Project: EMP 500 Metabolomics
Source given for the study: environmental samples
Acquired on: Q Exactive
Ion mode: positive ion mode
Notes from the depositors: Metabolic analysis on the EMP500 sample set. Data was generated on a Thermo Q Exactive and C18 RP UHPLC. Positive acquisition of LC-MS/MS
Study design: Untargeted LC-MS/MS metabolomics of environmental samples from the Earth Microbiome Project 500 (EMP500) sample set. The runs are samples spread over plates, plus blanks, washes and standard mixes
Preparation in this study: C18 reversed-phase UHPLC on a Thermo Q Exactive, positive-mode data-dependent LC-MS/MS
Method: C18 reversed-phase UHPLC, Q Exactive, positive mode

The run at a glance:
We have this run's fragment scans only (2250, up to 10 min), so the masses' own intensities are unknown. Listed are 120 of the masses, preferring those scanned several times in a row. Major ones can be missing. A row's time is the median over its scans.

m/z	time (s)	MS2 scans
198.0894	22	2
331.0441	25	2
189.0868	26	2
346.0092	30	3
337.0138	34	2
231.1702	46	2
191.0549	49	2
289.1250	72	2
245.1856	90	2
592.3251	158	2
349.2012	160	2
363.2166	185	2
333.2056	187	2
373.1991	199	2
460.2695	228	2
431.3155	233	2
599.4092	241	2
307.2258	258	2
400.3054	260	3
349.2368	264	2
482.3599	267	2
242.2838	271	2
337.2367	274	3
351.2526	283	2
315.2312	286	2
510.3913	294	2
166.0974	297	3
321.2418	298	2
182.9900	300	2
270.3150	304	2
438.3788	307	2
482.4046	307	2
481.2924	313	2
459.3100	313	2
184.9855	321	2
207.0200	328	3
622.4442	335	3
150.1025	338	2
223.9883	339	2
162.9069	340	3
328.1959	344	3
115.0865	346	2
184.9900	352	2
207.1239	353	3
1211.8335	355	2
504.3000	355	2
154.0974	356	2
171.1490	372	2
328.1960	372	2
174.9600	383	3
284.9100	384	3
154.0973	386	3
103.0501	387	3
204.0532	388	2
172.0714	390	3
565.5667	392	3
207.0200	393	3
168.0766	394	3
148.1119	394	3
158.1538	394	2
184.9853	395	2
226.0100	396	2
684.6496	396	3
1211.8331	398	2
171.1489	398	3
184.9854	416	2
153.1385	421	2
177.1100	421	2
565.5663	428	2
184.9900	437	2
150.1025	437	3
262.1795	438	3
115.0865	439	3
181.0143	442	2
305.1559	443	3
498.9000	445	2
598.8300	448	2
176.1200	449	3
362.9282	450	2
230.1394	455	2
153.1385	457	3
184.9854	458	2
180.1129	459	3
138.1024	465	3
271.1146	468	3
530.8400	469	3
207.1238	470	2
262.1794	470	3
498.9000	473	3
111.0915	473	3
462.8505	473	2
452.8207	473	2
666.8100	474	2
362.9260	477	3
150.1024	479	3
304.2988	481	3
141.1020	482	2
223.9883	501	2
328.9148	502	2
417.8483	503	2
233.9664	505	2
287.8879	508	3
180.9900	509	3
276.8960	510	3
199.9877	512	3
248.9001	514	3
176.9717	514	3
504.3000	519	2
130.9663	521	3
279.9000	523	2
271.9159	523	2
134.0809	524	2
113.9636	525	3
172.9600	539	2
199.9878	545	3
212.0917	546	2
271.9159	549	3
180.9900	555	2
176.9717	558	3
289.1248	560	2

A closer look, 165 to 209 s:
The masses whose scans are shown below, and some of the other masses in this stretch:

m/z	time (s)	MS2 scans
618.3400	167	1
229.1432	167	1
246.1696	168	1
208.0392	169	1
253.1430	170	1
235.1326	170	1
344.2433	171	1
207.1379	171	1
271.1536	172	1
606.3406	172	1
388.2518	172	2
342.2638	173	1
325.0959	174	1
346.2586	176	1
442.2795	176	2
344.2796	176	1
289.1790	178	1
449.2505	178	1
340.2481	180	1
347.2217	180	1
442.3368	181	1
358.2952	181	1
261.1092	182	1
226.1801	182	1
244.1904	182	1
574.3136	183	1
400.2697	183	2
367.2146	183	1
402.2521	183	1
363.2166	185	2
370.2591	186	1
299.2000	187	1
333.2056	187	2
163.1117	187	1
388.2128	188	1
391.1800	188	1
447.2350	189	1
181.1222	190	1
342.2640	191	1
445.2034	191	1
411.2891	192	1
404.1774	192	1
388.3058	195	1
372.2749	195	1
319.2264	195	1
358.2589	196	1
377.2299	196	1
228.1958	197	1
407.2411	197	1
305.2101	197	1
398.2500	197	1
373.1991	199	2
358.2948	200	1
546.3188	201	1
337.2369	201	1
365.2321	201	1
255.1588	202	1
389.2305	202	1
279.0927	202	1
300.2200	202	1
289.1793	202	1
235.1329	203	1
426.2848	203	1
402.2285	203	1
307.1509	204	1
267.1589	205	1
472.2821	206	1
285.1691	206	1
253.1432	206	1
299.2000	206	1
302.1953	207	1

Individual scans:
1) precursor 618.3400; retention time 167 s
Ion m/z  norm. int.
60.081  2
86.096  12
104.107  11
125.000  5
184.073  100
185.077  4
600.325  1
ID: Tentatively the lipid PC 22:4;O2 (C30H52NO10P, [M+H]+). A better scan would help confirm this. Estimated probability 0.54.
Peaks: m/z 86.096 C5H12N+ | m/z 104.107 C5H14NO+ | m/z 125.000 C2H6O4P+ | m/z 184.073 C5H15NO4P+

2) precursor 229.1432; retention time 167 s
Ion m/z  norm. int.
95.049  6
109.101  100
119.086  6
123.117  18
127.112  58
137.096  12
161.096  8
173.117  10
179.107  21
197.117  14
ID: C12H21O4+; most likely C12H20O4 as [M+H]+. No structure assigned. Estimated probability 0.98. Likely class: Keto acids and derivatives.
Peaks: m/z 95.049 C6H7O+ | m/z 109.101 C8H13+ | m/z 119.086 C9H11+ | m/z 123.117 C9H15+ | m/z 127.112 C8H15O+ | m/z 137.096 C9H13O+ | m/z 161.096 C11H13O+ | m/z 173.117 C9H17O3+ | m/z 179.107 C11H15O2+ | m/z 197.117 C11H17O3+

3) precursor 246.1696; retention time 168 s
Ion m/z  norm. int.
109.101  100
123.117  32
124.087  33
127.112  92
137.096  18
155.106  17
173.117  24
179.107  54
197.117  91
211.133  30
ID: Comes out with scan 2, and the two masses fit one molecule, C12H20O4, as [M+H]+ there and [M+NH4]+ here. The ion is then C12H24NO4+.
Peaks: m/z 109.101 C8H13+ | m/z 123.117 C9H15+ | m/z 127.112 C8H15O+ | m/z 137.096 C9H13O+ | m/z 155.106 C9H15O2+ | m/z 173.117 C9H17O3+ | m/z 179.107 C11H15O2+ | m/z 197.117 C11H17O3+ | m/z 211.133 C12H19O3+

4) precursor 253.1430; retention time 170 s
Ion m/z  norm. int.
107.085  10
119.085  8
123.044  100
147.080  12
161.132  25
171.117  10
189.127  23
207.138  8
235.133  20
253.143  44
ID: Ion formula C14H21O4+; adduct and structure open. Estimated probability 1.00.
Peaks: m/z 107.085 C8H11+ | m/z 119.085 C9H11+ | m/z 123.044 C7H7O2+ | m/z 147.080 C10H11O+ | m/z 161.132 C12H17+ | m/z 171.117 C13H15+ | m/z 189.127 C13H17O+ | m/z 207.138 C13H19O2+ | m/z 235.133 C14H19O3+ | m/z 253.143 C14H21O4+ precursor

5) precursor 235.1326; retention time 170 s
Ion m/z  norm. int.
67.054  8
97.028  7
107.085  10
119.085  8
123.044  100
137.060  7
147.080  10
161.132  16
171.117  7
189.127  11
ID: Ion formula C14H19O3+; adduct and structure open. Estimated probability 1.00.
Peaks: m/z 67.054 C5H7+ | m/z 97.028 C5H5O2+ | m/z 107.085 C8H11+ | m/z 119.085 C9H11+ | m/z 123.044 C7H7O2+ | m/z 137.060 C8H9O2+ | m/z 147.080 C10H11O+ | m/z 161.132 C12H17+ | m/z 171.117 C13H15+ | m/z 189.127 C13H17O+

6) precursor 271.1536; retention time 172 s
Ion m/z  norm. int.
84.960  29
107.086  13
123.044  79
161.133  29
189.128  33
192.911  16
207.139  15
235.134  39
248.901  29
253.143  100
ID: C14H23O5+; most likely C14H22O5 as [M+H]+. No structure assigned. Estimated probability 0.91.
Peaks: m/z 107.086 C8H11+ | m/z 123.044 C7H7O2+ | m/z 161.133 C12H17+ | m/z 189.128 C13H17O+ | m/z 235.134 C14H19O3+ | m/z 253.143 C14H21O4+

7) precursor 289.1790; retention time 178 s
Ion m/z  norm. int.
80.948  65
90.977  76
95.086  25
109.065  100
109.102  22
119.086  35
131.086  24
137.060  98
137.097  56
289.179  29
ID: Ion formula C18H25O3+; adduct and structure open. Estimated probability 0.98.
Structure candidates for C18H24O3 [M+H]+, most likely first: COc1cc(C2OCC3C(C)C=C(C)C2C3C)ccc1O, p=16% | not listed, p=84%
Peaks: m/z 95.086 C7H11+ | m/z 109.065 C7H9O+ | m/z 109.102 C8H13+ | m/z 119.086 C9H11+ | m/z 131.086 C10H11+ | m/z 137.060 C8H9O2+ | m/z 137.097 C9H13O+ | m/z 289.179 C18H25O3+ precursor

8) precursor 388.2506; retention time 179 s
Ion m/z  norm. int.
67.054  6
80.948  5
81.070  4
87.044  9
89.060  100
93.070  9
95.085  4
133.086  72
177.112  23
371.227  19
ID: Ion formula C16H38NO9+; adduct and structure open. Estimated probability 0.99. Likely class: Organooxygen compounds.
Peaks: m/z 67.054 C5H7+ | m/z 81.070 C6H9+ | m/z 87.044 C4H7O2+ | m/z 89.060 C4H9O2+ | m/z 93.070 C7H9+ | m/z 133.086 C6H13O3+ | m/z 177.112 C8H17O4+ | m/z 371.227 C16H35O9+

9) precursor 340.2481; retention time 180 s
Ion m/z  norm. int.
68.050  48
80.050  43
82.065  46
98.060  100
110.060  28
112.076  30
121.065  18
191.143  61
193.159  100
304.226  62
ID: C19H34NO4+; most likely C19H33NO4 as [M+H]+. No structure assigned. Estimated probability 0.92.
Peaks: m/z 68.050 C4H6N+ | m/z 80.050 C5H6N+ | m/z 82.065 C5H8N+ | m/z 98.060 C5H8NO+ | m/z 110.060 C6H8NO+ | m/z 112.076 C6H10NO+ | m/z 121.065 C8H9O+ | m/z 191.143 C13H19O+ | m/z 193.159 C13H21O+ | m/z 304.226 C19H30NO2+

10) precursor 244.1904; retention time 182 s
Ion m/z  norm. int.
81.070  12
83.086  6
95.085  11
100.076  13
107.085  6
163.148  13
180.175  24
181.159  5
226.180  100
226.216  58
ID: C13H26NO3+; most likely C13H25NO3 as [M+H]+. No structure assigned. Estimated probability 0.97.
Structure candidates for C13H25NO3 [M+H]+, most likely first: 13-amino-13-oxotridecanoic acid, NC(=O)CCCCCCCCCCCC(=O)O (in silico), p=9% | N-Undecanoylglycine, CCCCCCCCCCC(=O)NCC(=O)O, p=5% | not listed, p=86%
Peaks: m/z 81.070 C6H9+ | m/z 83.086 C6H11+ | m/z 95.085 C7H11+ | m/z 100.076 C5H10NO+ | m/z 107.085 C8H11+ | m/z 163.148 C12H19+ | m/z 180.175 C12H22N+ | m/z 181.159 C12H21O+ | m/z 226.180 C13H24NO2+

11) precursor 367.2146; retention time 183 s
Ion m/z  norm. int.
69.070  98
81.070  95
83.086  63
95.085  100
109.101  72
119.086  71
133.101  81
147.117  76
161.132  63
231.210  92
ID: Formula candidates: C17H35O6S+ 0.30; C20H32ClN2O2+ 0.08. Small ions: 161.132 C12H17+, 147.117 C11H15+, 133.101 C10H13+, 119.086 C9H11+, 109.101 C8H13+, 95.085 C7H11+, 83.086 C6H11+, 81.070 C6H9+, 69.070 C5H9+.

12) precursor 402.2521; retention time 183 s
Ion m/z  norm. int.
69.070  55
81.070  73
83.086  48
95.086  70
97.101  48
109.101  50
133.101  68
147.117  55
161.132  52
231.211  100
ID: Formula candidates: C26H32N3O+ 0.12. Small ions: 161.132 C12H17+, 147.117 C11H15+, 133.101 C10H13+, 109.101 C8H13+, 97.101 C7H13+, 95.086 C7H11+, 83.086 C6H11+, 81.070 C6H9+, 69.070 C5H9+.

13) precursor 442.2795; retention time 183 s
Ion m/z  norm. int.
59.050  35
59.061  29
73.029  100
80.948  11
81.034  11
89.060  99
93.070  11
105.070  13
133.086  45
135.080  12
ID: C23H40NO7+; most likely C23H36O7 as [M+NH4]+. No structure assigned. A better scan would help confirm this. Estimated probability 0.82.
Peaks: m/z 59.050 C3H7O+ | m/z 73.029 C3H5O2+ | m/z 81.034 C5H5O+ | m/z 89.060 C4H9O2+ | m/z 93.070 C7H9+ | m/z 105.070 C8H9+ | m/z 133.086 C6H13O3+ | m/z 135.080 C9H11O+

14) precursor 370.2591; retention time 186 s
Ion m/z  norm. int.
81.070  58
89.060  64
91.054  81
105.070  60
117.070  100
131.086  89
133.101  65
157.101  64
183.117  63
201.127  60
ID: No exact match. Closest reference: 7-hydroxy-1,4a-dimethyl-9-oxo-7-propan-2-yl-2,3,4,4b,5,6,10,10a-octahydrophenanthrene-1-carboxylic acid, CC(C)C1(O)C=C2C(=O)CC3C(C)(C(=O)O)CCCC3(C)C2CC1 ([M+NH4]+ 352.2482), shifted by +18.0106 (+H2O). (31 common, 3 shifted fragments) That gives C20H36NO5+. The link is tentative.
Peaks: m/z 81.070 C6H9+ | m/z 91.054 C7H7+ | m/z 105.070 C8H9+ | m/z 117.070 C9H9+ | m/z 131.086 C10H11+ | m/z 133.101 C10H13+ | m/z 157.101 C12H13+ | m/z 183.117 C14H15+ | m/z 201.127 C14H17O+

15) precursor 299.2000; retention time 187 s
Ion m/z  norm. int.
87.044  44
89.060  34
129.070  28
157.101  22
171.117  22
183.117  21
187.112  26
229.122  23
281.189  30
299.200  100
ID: Ion formula C20H27O2+; adduct and structure open. Estimated probability 1.00.
Peaks: m/z 87.044 C4H7O2+ | m/z 129.070 C10H9+ | m/z 157.101 C12H13+ | m/z 171.117 C13H15+ | m/z 183.117 C14H15+ | m/z 187.112 C13H15O+ | m/z 229.122 C15H17O2+ | m/z 281.189 C20H25O+ | m/z 299.200 C20H27O2+ precursor

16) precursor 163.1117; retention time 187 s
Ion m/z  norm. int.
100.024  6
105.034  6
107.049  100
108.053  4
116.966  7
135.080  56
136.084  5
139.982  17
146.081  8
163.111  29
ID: Ion formula C11H15O+; adduct and structure open. Estimated probability 0.95.
Peaks: m/z 105.034 C7H5O+ | m/z 107.049 C7H7O+ | m/z 135.080 C9H11O+ | m/z 163.111 C11H15O+ precursor

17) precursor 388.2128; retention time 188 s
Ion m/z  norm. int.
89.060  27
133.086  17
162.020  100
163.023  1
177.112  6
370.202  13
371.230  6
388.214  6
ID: Ion formula probably C22H30NO5+. A better scan would help confirm this.

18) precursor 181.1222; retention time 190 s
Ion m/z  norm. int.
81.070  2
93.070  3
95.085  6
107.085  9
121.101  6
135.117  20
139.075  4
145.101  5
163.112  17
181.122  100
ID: Level 2: Dihydroactinidiolide | C11H16O2 | [M+H]+ | CC1(C)CCCC2(C)OC(=O)C=C12. Class: Benzofurans.
Peaks: m/z 81.070 C6H9+ | m/z 93.070 C7H9+ | m/z 95.085 C7H11+ | m/z 107.085 C8H11+ | m/z 121.101 C9H13+ | m/z 135.117 C10H15+ | m/z 139.075 C8H11O2+ | m/z 145.101 C11H13+ | m/z 163.112 C11H15O+ | m/z 181.122 C11H17O2+ precursor

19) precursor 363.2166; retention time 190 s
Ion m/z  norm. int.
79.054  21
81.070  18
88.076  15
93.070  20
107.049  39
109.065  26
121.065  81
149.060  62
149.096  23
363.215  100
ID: Ion formula C21H31O5+; adduct and structure open. Estimated probability 1.00.
Peaks: m/z 79.054 C6H7+ | m/z 81.070 C6H9+ | m/z 93.070 C7H9+ | m/z 107.049 C7H7O+ | m/z 109.065 C7H9O+ | m/z 121.065 C8H9O+ | m/z 149.060 C9H9O2+ | m/z 149.096 C10H13O+ | m/z 363.215 C21H31O5+ precursor

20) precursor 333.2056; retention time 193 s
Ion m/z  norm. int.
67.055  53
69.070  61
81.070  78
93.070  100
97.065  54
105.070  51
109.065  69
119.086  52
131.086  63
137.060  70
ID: Ion formula C20H29O4+; adduct and structure open. Estimated probability 1.00.
Peaks: m/z 67.055 C5H7+ | m/z 69.070 C5H9+ | m/z 81.070 C6H9+ | m/z 93.070 C7H9+ | m/z 97.065 C6H9O+ | m/z 105.070 C8H9+ | m/z 109.065 C7H9O+ | m/z 119.086 C9H11+ | m/z 131.086 C10H11+ | m/z 137.060 C8H9O2+

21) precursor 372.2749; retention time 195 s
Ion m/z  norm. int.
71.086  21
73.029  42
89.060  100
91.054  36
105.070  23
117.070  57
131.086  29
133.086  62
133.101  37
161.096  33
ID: C20H38NO5+; most likely C20H34O5 as [M+NH4]+. No structure assigned. Estimated probability 0.92.
Peaks: m/z 71.086 C5H11+ | m/z 73.029 C3H5O2+ | m/z 91.054 C7H7+ | m/z 105.070 C8H9+ | m/z 117.070 C9H9+ | m/z 131.086 C10H11+ | m/z 133.101 C10H13+ | m/z 161.096 C11H13O+

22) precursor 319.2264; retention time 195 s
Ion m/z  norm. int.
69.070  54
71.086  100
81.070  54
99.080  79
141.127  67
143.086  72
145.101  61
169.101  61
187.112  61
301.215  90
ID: Ion formula C20H31O3+; adduct and structure open. Estimated probability 1.00.
Peaks: m/z 69.070 C5H9+ | m/z 71.086 C5H11+ | m/z 81.070 C6H9+ | m/z 99.080 C6H11O+ | m/z 141.127 C9H17O+ | m/z 143.086 C11H11+ | m/z 145.101 C11H13+ | m/z 169.101 C13H13+ | m/z 187.112 C13H15O+ | m/z 301.215 C20H29O2+

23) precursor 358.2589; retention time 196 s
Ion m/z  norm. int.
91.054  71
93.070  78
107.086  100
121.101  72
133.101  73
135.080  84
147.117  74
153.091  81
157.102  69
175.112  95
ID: C19H36NO5+; most likely C19H32O5 as [M+NH4]+. No structure assigned. Estimated probability 0.98.
Peaks: m/z 91.054 C7H7+ | m/z 93.070 C7H9+ | m/z 107.086 C8H11+ | m/z 121.101 C9H13+ | m/z 133.101 C10H13+ | m/z 135.080 C9H11O+ | m/z 147.117 C11H15+ | m/z 153.091 C9H13O2+ | m/z 157.102 C12H13+ | m/z 175.112 C12H15O+

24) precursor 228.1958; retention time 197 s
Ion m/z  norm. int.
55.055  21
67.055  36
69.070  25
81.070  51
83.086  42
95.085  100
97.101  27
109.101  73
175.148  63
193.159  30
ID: Ion formula C13H26NO2+; adduct and structure open. Estimated probability 1.00. Likely class: Fatty Acyls.
Peaks: m/z 55.055 C4H7+ | m/z 67.055 C5H7+ | m/z 69.070 C5H9+ | m/z 81.070 C6H9+ | m/z 83.086 C6H11+ | m/z 95.085 C7H11+ | m/z 97.101 C7H13+ | m/z 109.101 C8H13+ | m/z 175.148 C13H19+ | m/z 193.159 C13H21O+

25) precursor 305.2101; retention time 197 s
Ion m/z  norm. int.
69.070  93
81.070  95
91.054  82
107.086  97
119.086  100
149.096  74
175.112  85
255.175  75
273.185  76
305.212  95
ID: Elutes with scan 23, and together they fit one molecule, C19H32O5, as [M+NH4]+ there and [M+H-2H2O]+ here. The ion is then C19H29O3+.
Peaks: m/z 69.070 C5H9+ | m/z 81.070 C6H9+ | m/z 91.054 C7H7+ | m/z 107.086 C8H11+ | m/z 119.086 C9H11+ | m/z 149.096 C10H13O+ | m/z 175.112 C12H15O+ | m/z 255.175 C18H23O+ | m/z 273.185 C18H25O2+ | m/z 305.212 C19H29O3+ precursor

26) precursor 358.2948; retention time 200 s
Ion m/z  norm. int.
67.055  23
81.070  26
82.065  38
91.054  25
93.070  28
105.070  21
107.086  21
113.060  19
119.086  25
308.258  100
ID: Ion formula C20H40NO4+; adduct and structure open. Estimated probability 1.00.
Peaks: m/z 67.055 C5H7+ | m/z 81.070 C6H9+ | m/z 82.065 C5H8N+ | m/z 91.054 C7H7+ | m/z 93.070 C7H9+ | m/z 105.070 C8H9+ | m/z 107.086 C8H11+ | m/z 113.060 C6H9O2+ | m/z 119.086 C9H11+ | m/z 308.258 C19H34NO2+

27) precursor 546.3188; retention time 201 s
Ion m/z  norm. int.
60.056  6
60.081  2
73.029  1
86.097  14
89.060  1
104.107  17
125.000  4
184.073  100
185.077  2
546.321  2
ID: Ion formula probably C27H49NO8P+. Another ion of the same compound would help confirm this. Estimated probability 0.68.
Peaks: m/z 86.097 C5H12N+ | m/z 104.107 C5H14NO+ | m/z 184.073 C5H15NO4P+ | m/z 546.321 C27H49NO8P+ precursor

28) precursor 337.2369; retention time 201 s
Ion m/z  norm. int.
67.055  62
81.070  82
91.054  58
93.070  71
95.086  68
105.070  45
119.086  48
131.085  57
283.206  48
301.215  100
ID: Ion formula C20H33O4+; adduct and structure open. Estimated probability 1.00.
Peaks: m/z 67.055 C5H7+ | m/z 81.070 C6H9+ | m/z 91.054 C7H7+ | m/z 93.070 C7H9+ | m/z 95.086 C7H11+ | m/z 105.070 C8H9+ | m/z 119.086 C9H11+ | m/z 131.085 C10H11+ | m/z 283.206 C20H27O+ | m/z 301.215 C20H29O2+

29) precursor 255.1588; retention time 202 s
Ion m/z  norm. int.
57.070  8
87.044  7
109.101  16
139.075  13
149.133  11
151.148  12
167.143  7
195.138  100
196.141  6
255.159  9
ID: C14H23O4+; most likely C14H22O4 as [M+H]+. No structure assigned. Estimated probability 0.91.
Peaks: m/z 57.070 C4H9+ | m/z 87.044 C4H7O2+ | m/z 109.101 C8H13+ | m/z 139.075 C8H11O2+ | m/z 149.133 C11H17+ | m/z 151.148 C11H19+ | m/z 167.143 C11H19O+ | m/z 195.138 C12H19O2+ | m/z 255.159 C14H23O4+ precursor

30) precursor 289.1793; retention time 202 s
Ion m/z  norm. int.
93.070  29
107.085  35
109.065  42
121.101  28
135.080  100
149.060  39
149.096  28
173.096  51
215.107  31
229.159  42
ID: Ion formula C18H25O3+; adduct and structure open. Estimated probability 1.00.
Peaks: m/z 93.070 C7H9+ | m/z 107.085 C8H11+ | m/z 109.065 C7H9O+ | m/z 121.101 C9H13+ | m/z 135.080 C9H11O+ | m/z 149.060 C9H9O2+ | m/z 149.096 C10H13O+ | m/z 173.096 C12H13O+ | m/z 215.107 C14H15O2+ | m/z 229.159 C16H21O+

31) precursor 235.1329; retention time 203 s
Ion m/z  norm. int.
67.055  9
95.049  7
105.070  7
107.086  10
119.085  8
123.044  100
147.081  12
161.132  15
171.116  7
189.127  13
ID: Ion formula C14H19O3+; adduct and structure open. Estimated probability 1.00.
Peaks: m/z 67.055 C5H7+ | m/z 95.049 C6H7O+ | m/z 105.070 C8H9+ | m/z 107.086 C8H11+ | m/z 119.085 C9H11+ | m/z 123.044 C7H7O2+ | m/z 147.081 C10H11O+ | m/z 161.132 C12H17+ | m/z 171.116 C13H15+ | m/z 189.127 C13H17O+

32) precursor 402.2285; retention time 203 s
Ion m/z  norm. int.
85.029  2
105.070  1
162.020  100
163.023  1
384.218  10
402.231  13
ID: Ion formula probably C18H37NNaO5S+. Estimated probability 0.88.
Peaks: m/z 162.020 C3H9NNaO3S+ | m/z 384.218 C18H35NNaO4S+ | m/z 402.231 C18H37NNaO5S+ precursor

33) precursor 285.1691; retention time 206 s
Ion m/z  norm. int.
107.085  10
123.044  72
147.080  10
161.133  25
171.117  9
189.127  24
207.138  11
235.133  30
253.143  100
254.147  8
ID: Ion formula C15H25O5+; adduct and structure open. Estimated probability 1.00.
Peaks: m/z 107.085 C8H11+ | m/z 123.044 C7H7O2+ | m/z 147.080 C10H11O+ | m/z 161.133 C12H17+ | m/z 171.117 C13H15+ | m/z 189.127 C13H17O+ | m/z 207.138 C13H19O2+ | m/z 235.133 C14H19O3+ | m/z 253.143 C14H21O4+

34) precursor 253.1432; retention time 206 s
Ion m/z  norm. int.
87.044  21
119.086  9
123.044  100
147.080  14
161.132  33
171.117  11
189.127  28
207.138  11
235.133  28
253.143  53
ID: Ion formula C14H21O4+; adduct and structure open. Estimated probability 1.00.
Peaks: m/z 87.044 C4H7O2+ | m/z 119.086 C9H11+ | m/z 123.044 C7H7O2+ | m/z 147.080 C10H11O+ | m/z 161.132 C12H17+ | m/z 171.117 C13H15+ | m/z 189.127 C13H17O+ | m/z 207.138 C13H19O2+ | m/z 235.133 C14H19O3+ | m/z 253.143 C14H21O4+ precursor

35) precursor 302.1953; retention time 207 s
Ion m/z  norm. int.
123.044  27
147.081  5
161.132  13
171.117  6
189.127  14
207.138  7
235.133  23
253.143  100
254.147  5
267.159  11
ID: C15H28NO5+; most likely C15H24O5 as [M+NH4]+. No structure assigned. Estimated probability 0.99.
Peaks: m/z 123.044 C7H7O2+ | m/z 147.081 C10H11O+ | m/z 161.132 C12H17+ | m/z 171.117 C13H15+ | m/z 189.127 C13H17O+ | m/z 207.138 C13H19O2+ | m/z 235.133 C14H19O3+ | m/z 253.143 C14H21O4+ | m/z 267.159 C15H23O4+

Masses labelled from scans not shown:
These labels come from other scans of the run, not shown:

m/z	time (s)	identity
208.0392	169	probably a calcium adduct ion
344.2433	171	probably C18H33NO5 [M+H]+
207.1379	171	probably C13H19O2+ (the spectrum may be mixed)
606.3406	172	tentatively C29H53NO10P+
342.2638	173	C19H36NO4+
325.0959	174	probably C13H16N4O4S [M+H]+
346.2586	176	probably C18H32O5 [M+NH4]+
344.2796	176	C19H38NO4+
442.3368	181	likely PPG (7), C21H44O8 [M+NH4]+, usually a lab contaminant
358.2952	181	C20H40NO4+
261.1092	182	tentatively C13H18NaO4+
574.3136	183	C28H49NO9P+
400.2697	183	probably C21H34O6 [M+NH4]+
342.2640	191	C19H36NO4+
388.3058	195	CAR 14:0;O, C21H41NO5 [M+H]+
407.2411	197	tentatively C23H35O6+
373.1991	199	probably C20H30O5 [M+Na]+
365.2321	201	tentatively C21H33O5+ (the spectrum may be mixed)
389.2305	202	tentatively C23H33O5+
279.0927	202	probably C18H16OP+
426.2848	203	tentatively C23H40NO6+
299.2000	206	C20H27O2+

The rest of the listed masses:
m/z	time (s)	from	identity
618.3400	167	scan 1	tentatively PC 22:4;O2, C30H52NO10P [M+H]+
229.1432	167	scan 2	probably C12H20O4 [M+H]+
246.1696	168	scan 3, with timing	probably [M+NH4]+ of the molecule that gives 229.1432 (C12H20O4)
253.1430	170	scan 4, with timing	probably [M+H-H2O]+ of the molecule that gives 271.1536 (C14H22O5)
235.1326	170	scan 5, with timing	probably [M+H-2H2O]+ of the molecule that gives 271.1536 (C14H22O5)
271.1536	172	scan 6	probably C14H22O5 [M+H]+
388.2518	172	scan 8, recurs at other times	C16H38NO9+ (perhaps background, or a peak's tail)
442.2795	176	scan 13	probably C23H36O7 [M+NH4]+
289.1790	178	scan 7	C18H25O3+
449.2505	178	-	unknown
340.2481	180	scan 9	probably C19H33NO4 [M+H]+
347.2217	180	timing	probably [M+H-2H2O]+ of the molecule that gives 400.2697 (C21H34O6)
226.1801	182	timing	probably [M+H-H2O]+ of the molecule that gives 244.1904 (C13H25NO3)
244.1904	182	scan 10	probably C13H25NO3 [M+H]+
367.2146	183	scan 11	unknown
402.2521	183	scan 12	unknown
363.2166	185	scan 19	C21H31O5+
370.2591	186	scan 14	C20H36NO5+
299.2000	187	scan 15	C20H27O2+
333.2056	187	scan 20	C20H29O4+
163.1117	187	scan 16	C11H15O+
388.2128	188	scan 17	tentatively C22H30NO5+
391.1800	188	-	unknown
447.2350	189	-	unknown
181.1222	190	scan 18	putatively Dihydroactinidiolide, C11H16O2 [M+H]+
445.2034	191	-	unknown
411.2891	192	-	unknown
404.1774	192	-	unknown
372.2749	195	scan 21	probably C20H34O5 [M+NH4]+
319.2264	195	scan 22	C20H31O3+
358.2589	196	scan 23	probably C19H32O5 [M+NH4]+
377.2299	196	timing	probably [M+Na]+ of the molecule that gives 372.2749 (C20H34O5)
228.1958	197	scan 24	C13H26NO2+
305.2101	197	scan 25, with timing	probably [M+H-2H2O]+ of the molecule that gives 358.2589 (C19H32O5)
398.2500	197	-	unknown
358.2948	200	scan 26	C20H40NO4+
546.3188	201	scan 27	tentatively C27H49NO8P+
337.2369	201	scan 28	C20H33O4+
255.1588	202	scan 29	probably C14H22O4 [M+H]+
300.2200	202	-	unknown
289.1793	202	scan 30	C18H25O3+
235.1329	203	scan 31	C14H19O3+
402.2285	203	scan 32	tentatively C18H37NNaO5S+
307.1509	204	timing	probably [M+Na]+ of the molecule that gives 302.1953 (C15H24O5)
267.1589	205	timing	probably [M+H-H2O]+ of the molecule that gives 302.1953 (C15H24O5)
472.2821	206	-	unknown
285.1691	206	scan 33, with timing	probably [M+H]+ of the molecule that gives 302.1953 (C15H24O5)
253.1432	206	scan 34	C14H21O4+
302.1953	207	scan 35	probably C15H24O5 [M+NH4]+

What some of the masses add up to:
- At 167 s, 2 masses probably come from one molecule, C12H20O4: 229.1432 [M+H]+ and 246.1696 [M+NH4]+.
- At 172 s, 3 masses probably come from one molecule, C14H22O5: 271.1536 [M+H]+, 253.1430 [M+H-H2O]+ and 235.1326 [M+H-2H2O]+.
- At 182 s, 2 masses probably come from one molecule, C13H25NO3: 244.1904 [M+H]+ and 226.1801 [M+H-H2O]+.
- At 183 s, 2 masses probably come from one molecule, C21H34O6: 400.2697 [M+NH4]+ and 347.2217 [M+H-2H2O]+.
- At 195 s, 2 masses probably come from one molecule, C20H34O5: 372.2749 [M+NH4]+ and 377.2299 [M+Na]+.
- At 196 s, 2 masses probably come from one molecule, C19H32O5: 358.2589 [M+NH4]+ and 305.2101 [M+H-2H2O]+.
- At 207 s, 4 masses probably come from one molecule, C15H24O5: 302.1953 [M+NH4]+, 285.1691 [M+H]+, 307.1509 [M+Na]+ and 267.1589 [M+H-H2O]+.